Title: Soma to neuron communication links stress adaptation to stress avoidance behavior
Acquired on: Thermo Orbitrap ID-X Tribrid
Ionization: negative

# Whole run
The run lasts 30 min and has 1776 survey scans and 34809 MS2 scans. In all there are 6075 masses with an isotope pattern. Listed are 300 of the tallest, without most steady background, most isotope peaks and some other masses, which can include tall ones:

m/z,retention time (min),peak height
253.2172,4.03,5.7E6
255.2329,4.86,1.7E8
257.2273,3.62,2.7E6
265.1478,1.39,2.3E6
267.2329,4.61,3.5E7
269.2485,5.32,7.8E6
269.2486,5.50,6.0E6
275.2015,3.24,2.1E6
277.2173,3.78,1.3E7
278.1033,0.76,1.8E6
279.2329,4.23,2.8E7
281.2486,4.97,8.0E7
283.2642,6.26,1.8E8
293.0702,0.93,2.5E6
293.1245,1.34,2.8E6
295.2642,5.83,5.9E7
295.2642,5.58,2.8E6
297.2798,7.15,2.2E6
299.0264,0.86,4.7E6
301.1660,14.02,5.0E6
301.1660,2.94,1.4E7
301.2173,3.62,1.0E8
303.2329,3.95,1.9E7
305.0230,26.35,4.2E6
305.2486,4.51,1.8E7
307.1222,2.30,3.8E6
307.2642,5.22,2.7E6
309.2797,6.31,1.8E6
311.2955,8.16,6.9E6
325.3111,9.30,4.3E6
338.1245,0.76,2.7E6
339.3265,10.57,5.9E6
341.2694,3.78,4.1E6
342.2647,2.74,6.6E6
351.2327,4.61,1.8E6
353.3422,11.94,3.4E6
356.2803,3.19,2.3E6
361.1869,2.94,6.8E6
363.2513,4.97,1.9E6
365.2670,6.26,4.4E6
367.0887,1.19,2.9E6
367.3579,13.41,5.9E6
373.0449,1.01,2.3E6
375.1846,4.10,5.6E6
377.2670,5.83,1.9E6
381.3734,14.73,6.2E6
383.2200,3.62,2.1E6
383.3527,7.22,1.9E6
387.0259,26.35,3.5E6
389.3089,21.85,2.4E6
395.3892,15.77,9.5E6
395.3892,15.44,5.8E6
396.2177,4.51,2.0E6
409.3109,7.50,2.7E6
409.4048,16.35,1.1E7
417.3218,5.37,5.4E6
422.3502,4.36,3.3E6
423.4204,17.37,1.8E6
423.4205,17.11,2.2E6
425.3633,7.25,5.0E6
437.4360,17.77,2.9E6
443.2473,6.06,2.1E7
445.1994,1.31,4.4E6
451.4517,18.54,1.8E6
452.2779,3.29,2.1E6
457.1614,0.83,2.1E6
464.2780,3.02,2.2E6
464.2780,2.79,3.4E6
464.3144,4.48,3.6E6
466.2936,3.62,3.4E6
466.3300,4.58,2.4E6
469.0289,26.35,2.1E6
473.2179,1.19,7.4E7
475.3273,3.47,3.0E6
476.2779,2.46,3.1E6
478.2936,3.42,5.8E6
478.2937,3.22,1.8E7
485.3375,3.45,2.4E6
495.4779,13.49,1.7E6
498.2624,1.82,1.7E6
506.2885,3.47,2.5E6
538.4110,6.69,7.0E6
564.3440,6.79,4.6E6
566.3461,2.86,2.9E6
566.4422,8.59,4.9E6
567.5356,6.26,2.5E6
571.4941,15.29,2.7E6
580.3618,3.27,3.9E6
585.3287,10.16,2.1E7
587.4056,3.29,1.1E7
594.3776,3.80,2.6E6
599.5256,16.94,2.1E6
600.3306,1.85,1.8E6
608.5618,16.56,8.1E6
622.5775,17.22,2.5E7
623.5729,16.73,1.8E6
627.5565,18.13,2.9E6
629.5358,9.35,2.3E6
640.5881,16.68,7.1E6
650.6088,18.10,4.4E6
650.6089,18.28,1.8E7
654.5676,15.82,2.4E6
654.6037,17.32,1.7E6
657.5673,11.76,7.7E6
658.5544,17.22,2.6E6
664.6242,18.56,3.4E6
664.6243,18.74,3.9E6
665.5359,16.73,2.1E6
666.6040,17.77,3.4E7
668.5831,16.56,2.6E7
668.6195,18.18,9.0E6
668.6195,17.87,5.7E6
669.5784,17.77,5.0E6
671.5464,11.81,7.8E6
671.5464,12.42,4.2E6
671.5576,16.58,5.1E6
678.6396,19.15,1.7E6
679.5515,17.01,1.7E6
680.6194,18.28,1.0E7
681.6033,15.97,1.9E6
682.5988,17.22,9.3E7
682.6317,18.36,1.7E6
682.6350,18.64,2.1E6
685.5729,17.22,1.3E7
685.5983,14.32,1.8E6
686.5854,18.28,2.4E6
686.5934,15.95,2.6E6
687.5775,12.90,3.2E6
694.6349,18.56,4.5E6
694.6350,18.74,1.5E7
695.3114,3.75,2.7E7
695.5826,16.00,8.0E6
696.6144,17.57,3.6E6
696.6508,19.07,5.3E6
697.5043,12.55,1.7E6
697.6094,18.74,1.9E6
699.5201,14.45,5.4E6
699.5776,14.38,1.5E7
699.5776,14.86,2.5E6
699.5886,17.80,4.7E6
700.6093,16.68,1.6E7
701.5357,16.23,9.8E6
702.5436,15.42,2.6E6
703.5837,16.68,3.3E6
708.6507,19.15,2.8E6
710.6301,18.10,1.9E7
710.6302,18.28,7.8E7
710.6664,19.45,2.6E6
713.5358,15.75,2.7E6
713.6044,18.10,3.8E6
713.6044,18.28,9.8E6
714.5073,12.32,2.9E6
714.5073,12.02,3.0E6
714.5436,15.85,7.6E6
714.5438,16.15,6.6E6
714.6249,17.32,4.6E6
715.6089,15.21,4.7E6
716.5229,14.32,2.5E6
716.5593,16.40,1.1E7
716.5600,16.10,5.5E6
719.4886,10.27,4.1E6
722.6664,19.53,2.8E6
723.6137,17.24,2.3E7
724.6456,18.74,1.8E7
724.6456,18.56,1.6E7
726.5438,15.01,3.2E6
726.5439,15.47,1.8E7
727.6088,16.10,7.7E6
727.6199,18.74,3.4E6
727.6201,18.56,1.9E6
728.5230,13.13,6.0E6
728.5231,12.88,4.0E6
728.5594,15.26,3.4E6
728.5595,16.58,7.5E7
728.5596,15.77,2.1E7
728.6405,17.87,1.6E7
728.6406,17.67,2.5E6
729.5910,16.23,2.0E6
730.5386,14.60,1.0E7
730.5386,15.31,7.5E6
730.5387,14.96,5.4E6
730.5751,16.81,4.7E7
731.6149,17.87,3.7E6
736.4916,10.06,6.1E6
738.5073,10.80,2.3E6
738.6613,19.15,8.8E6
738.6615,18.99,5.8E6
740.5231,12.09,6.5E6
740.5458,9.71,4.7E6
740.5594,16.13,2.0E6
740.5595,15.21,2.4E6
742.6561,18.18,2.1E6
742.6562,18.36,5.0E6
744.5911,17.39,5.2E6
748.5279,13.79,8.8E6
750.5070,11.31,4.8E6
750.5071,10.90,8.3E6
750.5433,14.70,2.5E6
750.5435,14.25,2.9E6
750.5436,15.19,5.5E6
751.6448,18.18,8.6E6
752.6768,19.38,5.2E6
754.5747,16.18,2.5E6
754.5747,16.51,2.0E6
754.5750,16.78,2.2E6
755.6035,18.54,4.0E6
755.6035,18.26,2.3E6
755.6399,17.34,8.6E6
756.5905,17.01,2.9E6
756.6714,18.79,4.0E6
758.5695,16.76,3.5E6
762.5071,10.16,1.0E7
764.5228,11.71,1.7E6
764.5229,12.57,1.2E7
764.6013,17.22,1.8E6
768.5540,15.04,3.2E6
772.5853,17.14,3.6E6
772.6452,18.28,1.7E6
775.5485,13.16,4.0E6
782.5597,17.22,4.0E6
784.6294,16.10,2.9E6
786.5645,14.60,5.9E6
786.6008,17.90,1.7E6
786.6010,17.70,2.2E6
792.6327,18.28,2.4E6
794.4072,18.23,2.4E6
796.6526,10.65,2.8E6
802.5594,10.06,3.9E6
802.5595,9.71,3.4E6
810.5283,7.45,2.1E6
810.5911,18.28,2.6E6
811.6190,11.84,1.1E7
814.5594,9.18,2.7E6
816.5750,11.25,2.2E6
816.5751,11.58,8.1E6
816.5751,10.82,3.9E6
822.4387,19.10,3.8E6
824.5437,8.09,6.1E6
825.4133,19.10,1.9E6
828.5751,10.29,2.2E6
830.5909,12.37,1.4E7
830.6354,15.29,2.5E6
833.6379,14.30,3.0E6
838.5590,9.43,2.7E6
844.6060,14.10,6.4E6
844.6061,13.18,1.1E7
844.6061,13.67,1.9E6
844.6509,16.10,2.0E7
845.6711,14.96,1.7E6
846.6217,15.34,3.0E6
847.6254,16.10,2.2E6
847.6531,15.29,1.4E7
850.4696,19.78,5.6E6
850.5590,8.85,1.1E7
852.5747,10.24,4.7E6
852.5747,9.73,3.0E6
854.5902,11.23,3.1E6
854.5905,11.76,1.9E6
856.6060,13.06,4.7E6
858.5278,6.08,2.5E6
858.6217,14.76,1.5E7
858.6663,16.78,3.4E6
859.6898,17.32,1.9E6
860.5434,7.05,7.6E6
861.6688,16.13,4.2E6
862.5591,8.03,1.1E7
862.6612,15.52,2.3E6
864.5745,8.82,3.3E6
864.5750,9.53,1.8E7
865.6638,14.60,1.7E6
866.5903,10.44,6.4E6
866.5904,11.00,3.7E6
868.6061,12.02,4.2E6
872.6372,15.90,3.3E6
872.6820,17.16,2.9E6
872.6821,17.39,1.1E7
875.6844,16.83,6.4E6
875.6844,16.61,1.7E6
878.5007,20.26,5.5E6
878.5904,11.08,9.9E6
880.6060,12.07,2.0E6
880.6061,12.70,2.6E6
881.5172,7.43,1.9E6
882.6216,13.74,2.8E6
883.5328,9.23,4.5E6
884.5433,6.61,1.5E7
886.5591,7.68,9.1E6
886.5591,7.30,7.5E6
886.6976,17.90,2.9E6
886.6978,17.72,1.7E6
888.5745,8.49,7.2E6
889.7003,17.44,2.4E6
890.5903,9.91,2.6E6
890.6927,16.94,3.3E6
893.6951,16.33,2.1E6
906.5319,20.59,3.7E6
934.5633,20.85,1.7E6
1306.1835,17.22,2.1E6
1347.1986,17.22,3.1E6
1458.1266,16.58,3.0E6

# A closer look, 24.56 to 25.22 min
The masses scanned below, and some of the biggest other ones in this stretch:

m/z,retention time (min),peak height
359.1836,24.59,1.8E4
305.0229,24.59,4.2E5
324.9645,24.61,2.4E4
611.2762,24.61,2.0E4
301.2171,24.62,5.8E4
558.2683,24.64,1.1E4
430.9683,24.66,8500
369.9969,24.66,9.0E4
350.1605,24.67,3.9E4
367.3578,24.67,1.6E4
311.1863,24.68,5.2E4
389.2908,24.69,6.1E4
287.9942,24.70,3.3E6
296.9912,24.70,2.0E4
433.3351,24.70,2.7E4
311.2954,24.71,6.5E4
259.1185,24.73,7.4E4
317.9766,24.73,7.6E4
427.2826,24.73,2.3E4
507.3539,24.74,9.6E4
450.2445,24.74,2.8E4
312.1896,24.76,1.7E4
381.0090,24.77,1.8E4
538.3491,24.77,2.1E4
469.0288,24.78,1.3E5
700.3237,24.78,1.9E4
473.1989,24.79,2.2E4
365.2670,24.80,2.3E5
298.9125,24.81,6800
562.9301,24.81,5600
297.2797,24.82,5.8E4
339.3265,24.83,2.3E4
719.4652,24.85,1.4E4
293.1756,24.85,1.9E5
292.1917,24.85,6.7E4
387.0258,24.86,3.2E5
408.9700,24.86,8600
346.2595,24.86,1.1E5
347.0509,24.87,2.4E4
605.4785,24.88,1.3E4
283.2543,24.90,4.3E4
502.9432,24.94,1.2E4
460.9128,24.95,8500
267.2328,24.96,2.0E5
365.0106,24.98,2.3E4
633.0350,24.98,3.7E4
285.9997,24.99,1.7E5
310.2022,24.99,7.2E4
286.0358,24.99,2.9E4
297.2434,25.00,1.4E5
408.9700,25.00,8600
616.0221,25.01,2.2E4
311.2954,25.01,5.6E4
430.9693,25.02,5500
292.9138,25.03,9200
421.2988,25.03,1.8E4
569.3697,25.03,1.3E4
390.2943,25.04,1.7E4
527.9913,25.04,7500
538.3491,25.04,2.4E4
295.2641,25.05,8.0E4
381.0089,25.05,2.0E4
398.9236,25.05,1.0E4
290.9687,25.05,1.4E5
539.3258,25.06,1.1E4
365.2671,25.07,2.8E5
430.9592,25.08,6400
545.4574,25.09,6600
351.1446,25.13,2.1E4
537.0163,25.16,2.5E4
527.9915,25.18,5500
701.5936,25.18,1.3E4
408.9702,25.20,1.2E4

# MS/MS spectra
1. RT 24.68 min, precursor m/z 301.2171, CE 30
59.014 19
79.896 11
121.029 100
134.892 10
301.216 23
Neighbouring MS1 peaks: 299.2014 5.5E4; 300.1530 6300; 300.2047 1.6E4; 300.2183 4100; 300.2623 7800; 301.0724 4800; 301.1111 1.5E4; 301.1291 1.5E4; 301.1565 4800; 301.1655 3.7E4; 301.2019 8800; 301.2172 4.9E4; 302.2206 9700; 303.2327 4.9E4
Ion formula C20H29O2-; adduct and structure open.
Fragment ions:
  59.014 C2H3O2-
  121.029 C7H5O2-
  301.216 C20H29O2- (precursor)

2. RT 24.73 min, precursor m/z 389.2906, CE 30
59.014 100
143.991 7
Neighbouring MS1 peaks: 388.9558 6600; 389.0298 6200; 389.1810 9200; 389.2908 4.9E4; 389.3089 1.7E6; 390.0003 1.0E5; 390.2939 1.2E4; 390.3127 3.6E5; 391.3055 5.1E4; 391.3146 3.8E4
Ion formula C21H41O6-; adduct and structure open.
Fragment ions:
  59.014 C2H3O2-

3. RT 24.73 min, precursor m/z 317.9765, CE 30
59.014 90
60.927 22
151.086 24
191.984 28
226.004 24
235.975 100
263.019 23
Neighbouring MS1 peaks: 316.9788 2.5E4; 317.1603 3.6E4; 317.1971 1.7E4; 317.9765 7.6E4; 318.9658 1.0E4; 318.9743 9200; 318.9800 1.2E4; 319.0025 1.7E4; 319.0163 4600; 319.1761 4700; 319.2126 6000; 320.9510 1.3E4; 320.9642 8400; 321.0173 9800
Likely salt cluster ion: C6H11NO8PNaK-. This scan alone may not settle the call.

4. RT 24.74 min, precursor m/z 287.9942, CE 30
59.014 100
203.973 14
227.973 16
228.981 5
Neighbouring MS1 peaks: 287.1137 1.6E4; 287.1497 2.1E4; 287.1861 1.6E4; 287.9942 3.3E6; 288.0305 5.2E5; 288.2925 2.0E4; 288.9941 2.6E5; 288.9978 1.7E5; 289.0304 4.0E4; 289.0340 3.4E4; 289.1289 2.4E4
Neutral losses: C2H4O2 to 227.973. Tentative formulas, best first: C8H8N3O5P2-, score 0.64; C6H11NO8PS-, score 0.17. If right, neutral C8H9N3O5P2, [M-H]-. Assuming C8H8N3O5P2-: assigned product ions: 227.973 C6H4N3O3P2-, 203.973 C4H4N3O3P2-, 59.014 C2H3O2-.

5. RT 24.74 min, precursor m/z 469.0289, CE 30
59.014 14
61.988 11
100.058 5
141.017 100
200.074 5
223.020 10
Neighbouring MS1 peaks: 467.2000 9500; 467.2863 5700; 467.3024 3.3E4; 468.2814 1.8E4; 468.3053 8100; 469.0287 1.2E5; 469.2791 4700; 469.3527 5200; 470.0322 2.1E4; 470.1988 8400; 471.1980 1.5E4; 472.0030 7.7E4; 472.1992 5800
Likely salt cluster ion: C12H18O12Na5-.

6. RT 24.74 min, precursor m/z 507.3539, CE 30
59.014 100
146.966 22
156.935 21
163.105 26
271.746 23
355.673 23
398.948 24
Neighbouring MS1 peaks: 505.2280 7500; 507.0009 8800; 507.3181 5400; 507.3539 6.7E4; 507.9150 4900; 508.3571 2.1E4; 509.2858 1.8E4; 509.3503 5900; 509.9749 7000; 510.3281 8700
Tentative formulas, best first: C26H51O9-, score 0.19.

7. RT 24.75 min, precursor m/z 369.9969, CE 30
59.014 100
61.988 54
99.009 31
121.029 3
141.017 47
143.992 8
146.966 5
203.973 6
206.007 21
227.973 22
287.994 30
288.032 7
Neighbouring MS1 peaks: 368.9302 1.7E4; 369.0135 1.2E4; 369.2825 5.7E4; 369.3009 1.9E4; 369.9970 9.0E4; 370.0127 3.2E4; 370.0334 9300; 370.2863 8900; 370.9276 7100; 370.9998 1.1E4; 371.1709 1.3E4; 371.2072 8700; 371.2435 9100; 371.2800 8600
Likely magnesium adduct ion: MgC16H9NO6Cl-. The spectrum may be mixed.

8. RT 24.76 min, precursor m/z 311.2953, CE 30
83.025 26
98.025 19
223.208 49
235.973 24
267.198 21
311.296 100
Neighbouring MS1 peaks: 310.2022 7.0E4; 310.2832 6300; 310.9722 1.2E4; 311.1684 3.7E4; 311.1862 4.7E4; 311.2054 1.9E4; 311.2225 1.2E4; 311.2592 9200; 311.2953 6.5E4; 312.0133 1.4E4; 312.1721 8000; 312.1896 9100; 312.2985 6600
Likely formula C20H40O2 ([M-H]-, ion C20H39O2-). The spectrum may be mixed.

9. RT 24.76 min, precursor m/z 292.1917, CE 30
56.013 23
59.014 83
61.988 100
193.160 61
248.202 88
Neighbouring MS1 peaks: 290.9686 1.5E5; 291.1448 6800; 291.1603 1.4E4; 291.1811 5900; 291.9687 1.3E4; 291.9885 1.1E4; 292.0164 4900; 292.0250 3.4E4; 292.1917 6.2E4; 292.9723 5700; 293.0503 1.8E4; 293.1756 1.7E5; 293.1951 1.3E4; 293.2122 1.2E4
Tentative composition C17H26NO3-. Another ion of the same compound would help confirm this. The spectrum may be mixed.
Fragment ions:
  56.013 C2H2NO-
  59.014 C2H3O2-
  193.160 C13H21O-
  248.202 C16H26NO-

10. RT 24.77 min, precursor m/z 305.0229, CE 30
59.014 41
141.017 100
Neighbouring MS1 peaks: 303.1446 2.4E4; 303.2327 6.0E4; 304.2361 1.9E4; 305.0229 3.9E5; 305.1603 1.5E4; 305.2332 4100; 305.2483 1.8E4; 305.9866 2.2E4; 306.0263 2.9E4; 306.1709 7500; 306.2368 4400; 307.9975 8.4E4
Likely salt cluster ion: C8H12O8Na3-.

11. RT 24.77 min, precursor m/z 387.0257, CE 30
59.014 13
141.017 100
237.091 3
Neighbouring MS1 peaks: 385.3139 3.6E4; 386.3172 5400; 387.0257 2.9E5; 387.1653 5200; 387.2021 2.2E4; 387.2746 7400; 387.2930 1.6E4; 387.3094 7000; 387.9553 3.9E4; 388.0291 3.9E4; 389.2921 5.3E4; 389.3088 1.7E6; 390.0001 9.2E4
Likely salt cluster ion: C10H15O10Na4-.

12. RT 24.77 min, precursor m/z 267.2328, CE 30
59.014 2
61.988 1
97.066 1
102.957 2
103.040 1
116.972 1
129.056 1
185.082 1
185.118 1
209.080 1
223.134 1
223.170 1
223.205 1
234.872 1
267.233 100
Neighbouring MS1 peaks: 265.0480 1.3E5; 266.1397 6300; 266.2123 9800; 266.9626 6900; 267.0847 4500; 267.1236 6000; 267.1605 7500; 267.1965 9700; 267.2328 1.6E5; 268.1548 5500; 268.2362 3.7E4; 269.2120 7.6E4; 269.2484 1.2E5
Tentative composition C17H31O2-.

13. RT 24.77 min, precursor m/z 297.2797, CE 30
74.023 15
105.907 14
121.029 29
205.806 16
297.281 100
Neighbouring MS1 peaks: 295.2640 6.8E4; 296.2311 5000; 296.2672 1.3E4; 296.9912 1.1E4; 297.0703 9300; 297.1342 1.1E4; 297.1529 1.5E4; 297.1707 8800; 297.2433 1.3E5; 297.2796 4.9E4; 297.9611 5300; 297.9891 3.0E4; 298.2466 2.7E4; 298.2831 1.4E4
Tentative composition C19H37O2-. The spectrum may be mixed.

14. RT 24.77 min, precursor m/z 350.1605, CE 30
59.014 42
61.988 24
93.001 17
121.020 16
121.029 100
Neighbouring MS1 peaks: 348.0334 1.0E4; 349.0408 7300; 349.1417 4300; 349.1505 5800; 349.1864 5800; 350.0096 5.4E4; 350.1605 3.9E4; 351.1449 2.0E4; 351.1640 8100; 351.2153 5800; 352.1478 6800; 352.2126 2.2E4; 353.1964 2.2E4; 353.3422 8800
Tentative composition C18H24NO6-. The spectrum may be mixed.
Fragment ions:
  59.014 C2H3O2-
  121.029 C7H5O2-

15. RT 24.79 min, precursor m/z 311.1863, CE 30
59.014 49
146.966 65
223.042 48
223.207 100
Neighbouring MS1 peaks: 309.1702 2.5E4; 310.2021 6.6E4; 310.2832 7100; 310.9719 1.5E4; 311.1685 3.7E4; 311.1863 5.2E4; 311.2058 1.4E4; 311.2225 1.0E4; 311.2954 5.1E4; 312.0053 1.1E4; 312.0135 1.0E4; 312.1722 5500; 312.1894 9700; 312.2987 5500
Tentative composition C17H27O5-. The spectrum may be mixed.
Fragment ions:
  59.014 C2H3O2-
  223.207 C15H27O-

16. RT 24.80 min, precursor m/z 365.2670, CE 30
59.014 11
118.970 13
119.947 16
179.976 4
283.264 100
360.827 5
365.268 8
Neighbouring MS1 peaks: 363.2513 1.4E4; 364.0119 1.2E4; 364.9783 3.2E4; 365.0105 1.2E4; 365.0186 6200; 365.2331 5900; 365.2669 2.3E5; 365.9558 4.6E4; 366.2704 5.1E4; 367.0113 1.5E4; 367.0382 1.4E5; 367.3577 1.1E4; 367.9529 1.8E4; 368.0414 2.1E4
Tentative composition C20H38NaO4-. Another ion of the same compound would help confirm this.
Fragment ions:
  59.014 C2H3O2-
  283.264 C18H35O2-
  365.268 C20H38NaO4- (precursor)

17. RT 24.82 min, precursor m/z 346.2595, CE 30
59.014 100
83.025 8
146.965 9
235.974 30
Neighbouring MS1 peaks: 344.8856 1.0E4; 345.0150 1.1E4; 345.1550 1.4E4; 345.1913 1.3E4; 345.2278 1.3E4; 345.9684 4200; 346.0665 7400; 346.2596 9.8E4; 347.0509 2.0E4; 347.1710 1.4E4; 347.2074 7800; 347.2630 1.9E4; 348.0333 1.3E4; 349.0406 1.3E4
Ion formula C18H36NO5-; adduct and structure open.
Fragment ions:
  59.014 C2H3O2-
Candidates for C16H33NO3 [M+CH3COO]-, with the chance of each:
  Lauryl diethanolamide, CCCCCCCCCCCC(=O)N(CCO)CCO 0.28
  N-[2-(2-hydroxyethoxy)ethyl]dodecanamide, CCCCCCCCCCCC(=O)NCCOCCO 0.04
  other 0.68

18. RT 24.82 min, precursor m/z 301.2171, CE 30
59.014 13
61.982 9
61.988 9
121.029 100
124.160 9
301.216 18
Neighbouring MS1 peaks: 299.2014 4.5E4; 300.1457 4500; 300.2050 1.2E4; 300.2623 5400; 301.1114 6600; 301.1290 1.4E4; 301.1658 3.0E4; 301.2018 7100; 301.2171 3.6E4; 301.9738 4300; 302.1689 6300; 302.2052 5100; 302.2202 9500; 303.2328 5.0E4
Likely formula C20H30O2 ([M-H]-, ion C20H29O2-).
Fragment ions:
  59.014 C2H3O2-
  121.029 C7H5O2-
  301.216 C20H29O2- (precursor)

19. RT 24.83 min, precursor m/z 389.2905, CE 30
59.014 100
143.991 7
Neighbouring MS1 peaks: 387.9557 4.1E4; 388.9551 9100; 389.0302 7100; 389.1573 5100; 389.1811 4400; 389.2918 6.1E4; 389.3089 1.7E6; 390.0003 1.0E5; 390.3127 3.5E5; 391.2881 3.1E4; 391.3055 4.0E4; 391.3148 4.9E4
Ion formula C21H41O6-; adduct and structure open.
Fragment ions:
  59.014 C2H3O2-

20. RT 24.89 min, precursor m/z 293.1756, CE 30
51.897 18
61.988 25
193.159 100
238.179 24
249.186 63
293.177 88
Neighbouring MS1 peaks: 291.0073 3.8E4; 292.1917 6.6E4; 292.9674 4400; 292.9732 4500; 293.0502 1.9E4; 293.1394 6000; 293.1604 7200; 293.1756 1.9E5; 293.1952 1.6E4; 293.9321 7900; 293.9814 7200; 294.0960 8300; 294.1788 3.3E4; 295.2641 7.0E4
Ion formula C17H25O4-; adduct and structure open.
Fragment ions:
  193.159 C13H21O-
  249.186 C16H25O2-
  293.177 C17H25O4- (precursor)

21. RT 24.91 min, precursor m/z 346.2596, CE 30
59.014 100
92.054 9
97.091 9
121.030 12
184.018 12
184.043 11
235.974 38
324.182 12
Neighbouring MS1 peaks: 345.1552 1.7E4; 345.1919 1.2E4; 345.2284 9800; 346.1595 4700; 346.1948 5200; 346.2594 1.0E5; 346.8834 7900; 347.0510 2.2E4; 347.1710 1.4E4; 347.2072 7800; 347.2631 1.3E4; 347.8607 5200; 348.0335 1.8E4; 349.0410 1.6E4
Ion formula C18H36NO5-; adduct and structure open.
Fragment ions:
  59.014 C2H3O2-
  121.030 C7H5O2-
Candidates for C16H33NO3 [M+CH3COO]-, with the chance of each:
  Lauryl diethanolamide, CCCCCCCCCCCC(=O)N(CCO)CCO 0.28
  N-[2-(2-hydroxyethoxy)ethyl]dodecanamide, CCCCCCCCCCCC(=O)NCCOCCO 0.04
  other 0.68

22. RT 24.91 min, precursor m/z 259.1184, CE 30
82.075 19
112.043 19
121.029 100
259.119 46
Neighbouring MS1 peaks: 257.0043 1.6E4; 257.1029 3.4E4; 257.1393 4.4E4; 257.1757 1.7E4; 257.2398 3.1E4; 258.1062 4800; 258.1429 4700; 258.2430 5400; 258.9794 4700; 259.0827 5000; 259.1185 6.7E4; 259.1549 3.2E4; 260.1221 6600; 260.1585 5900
Ion formula C12H19O6-; adduct and structure open.
Fragment ions:
  121.029 C7H5O2-
  259.119 C12H19O6- (precursor)

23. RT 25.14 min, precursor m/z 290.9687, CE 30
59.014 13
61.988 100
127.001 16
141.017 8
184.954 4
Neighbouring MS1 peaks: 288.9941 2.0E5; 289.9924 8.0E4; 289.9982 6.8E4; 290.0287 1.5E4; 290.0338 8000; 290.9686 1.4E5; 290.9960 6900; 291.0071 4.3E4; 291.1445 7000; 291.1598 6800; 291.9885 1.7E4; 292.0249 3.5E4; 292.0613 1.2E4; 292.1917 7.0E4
Tentative formulas, best first: C8H5Cl2N4O4-, score 0.09.

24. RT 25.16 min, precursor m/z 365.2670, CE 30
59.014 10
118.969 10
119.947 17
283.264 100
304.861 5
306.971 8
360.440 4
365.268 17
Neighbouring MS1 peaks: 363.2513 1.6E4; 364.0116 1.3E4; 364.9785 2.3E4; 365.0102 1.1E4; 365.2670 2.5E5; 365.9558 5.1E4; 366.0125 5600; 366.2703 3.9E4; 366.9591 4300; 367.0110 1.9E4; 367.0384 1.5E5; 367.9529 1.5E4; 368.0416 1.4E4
Tentative composition C20H38NaO4-. Another ion of the same compound would help confirm this.
Fragment ions:
  59.014 C2H3O2-
  283.264 C18H35O2-
  365.268 C20H38NaO4- (precursor)

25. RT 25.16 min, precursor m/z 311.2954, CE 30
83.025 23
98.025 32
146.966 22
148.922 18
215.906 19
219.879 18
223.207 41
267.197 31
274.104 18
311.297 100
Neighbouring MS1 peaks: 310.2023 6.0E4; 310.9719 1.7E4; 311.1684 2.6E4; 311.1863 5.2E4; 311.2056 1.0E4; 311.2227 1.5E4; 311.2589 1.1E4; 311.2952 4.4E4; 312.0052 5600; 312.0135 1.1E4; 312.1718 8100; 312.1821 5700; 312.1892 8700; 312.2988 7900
Likely formula C20H40O2 ([M-H]-, ion C20H39O2-). The spectrum may be mixed.

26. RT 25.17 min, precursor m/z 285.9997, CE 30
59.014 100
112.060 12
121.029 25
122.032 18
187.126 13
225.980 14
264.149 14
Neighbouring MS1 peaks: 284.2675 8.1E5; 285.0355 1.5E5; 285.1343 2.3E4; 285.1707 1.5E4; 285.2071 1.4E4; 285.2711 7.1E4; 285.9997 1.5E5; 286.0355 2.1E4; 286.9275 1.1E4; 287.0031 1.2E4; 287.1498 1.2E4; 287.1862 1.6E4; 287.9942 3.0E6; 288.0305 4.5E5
Neutral losses: C2H4O2 to 225.980.

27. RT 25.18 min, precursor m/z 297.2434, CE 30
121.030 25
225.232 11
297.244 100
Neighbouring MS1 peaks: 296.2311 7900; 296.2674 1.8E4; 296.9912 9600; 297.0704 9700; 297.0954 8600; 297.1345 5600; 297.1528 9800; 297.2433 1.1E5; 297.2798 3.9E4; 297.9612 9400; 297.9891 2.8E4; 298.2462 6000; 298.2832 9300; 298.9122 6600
Ion formula C18H33O3-; adduct and structure open. This scan alone may not settle the call. The spectrum may be mixed.

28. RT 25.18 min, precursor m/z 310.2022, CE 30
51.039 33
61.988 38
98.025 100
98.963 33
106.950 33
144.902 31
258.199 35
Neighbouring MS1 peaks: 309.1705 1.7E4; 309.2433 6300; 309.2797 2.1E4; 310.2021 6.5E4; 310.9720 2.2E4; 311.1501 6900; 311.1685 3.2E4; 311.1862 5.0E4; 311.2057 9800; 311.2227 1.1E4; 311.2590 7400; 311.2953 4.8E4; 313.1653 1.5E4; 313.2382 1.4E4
Tentative composition C17H28NO4-. This scan alone may not settle the call. Much of the strong signal is not assigned to this ion.

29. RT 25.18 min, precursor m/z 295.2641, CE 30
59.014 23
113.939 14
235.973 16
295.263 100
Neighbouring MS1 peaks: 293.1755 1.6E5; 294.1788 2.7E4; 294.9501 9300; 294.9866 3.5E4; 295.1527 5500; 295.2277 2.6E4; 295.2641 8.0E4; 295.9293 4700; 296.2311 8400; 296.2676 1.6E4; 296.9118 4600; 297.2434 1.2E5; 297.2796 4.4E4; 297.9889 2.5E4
Tentative composition C19H35O2-. The spectrum may be mixed.

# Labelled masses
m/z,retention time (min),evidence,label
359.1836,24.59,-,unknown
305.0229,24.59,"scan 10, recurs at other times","probably a salt cluster ion (perhaps background, or a peak's tail)"
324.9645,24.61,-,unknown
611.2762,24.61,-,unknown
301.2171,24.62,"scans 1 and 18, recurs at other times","probably C20H30O2 [M-H]- (perhaps background, or a peak's tail)"
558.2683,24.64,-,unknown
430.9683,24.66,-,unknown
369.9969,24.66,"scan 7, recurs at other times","probably a magnesium adduct ion (perhaps background, or a peak's tail)"
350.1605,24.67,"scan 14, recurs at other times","tentatively C18H24NO6- (the spectrum may be mixed) (perhaps background, or a peak's tail)"
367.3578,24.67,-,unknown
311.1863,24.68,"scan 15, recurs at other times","tentatively C17H27O5- (the spectrum may be mixed) (perhaps background, or a peak's tail)"
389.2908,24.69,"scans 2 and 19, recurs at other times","C21H41O6- (perhaps background, or a peak's tail)"
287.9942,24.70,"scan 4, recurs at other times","unknown (perhaps background, or a peak's tail)"
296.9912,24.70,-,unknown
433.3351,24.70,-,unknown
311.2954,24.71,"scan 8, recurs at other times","probably C20H40O2 [M-H]- (the spectrum may be mixed) (perhaps background, or a peak's tail)"
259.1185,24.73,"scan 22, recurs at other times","C12H19O6- (perhaps background, or a peak's tail)"
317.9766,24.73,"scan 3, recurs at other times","probably a salt cluster ion (perhaps background, or a peak's tail)"
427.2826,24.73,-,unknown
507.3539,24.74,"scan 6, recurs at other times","unknown (perhaps background, or a peak's tail)"
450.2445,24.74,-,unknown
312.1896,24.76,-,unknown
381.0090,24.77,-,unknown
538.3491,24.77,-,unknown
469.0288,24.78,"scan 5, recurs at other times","probably a salt cluster ion (perhaps background, or a peak's tail)"
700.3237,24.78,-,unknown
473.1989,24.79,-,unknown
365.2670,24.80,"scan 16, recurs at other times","tentatively C20H38NaO4- (perhaps background, or a peak's tail)"
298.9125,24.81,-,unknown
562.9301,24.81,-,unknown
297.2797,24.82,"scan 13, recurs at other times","tentatively C19H37O2- (the spectrum may be mixed) (perhaps background, or a peak's tail)"
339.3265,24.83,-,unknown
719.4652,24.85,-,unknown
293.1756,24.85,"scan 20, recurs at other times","C17H25O4- (perhaps background, or a peak's tail)"
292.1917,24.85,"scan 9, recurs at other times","tentatively C17H26NO3- (the spectrum may be mixed) (perhaps background, or a peak's tail)"
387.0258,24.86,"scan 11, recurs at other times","probably a salt cluster ion (perhaps background, or a peak's tail)"
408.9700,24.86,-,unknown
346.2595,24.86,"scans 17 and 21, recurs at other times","C18H36NO5- (perhaps background, or a peak's tail)"
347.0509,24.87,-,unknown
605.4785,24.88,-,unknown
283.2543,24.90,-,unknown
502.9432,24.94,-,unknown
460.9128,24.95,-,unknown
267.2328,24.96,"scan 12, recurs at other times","tentatively C17H31O2- (perhaps background, or a peak's tail)"
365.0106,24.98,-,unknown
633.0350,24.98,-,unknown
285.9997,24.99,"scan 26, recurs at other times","unknown (perhaps background, or a peak's tail)"
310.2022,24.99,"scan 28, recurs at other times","tentatively C17H28NO4- (the spectrum may be mixed) (perhaps background, or a peak's tail)"
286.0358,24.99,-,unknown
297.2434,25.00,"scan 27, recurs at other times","probably C18H33O3- (the spectrum may be mixed) (perhaps background, or a peak's tail)"
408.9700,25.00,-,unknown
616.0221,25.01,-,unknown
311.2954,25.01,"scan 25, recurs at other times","probably C20H40O2 [M-H]- (the spectrum may be mixed) (perhaps background, or a peak's tail)"
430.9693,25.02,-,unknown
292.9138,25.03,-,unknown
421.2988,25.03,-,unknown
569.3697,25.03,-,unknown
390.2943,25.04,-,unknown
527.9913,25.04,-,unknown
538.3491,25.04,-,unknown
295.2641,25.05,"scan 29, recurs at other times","tentatively C19H35O2- (the spectrum may be mixed) (perhaps background, or a peak's tail)"
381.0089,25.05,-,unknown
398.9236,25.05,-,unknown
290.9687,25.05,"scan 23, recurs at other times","unknown (perhaps background, or a peak's tail)"
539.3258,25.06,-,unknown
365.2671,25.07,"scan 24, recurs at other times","tentatively C20H38NaO4- (perhaps background, or a peak's tail)"
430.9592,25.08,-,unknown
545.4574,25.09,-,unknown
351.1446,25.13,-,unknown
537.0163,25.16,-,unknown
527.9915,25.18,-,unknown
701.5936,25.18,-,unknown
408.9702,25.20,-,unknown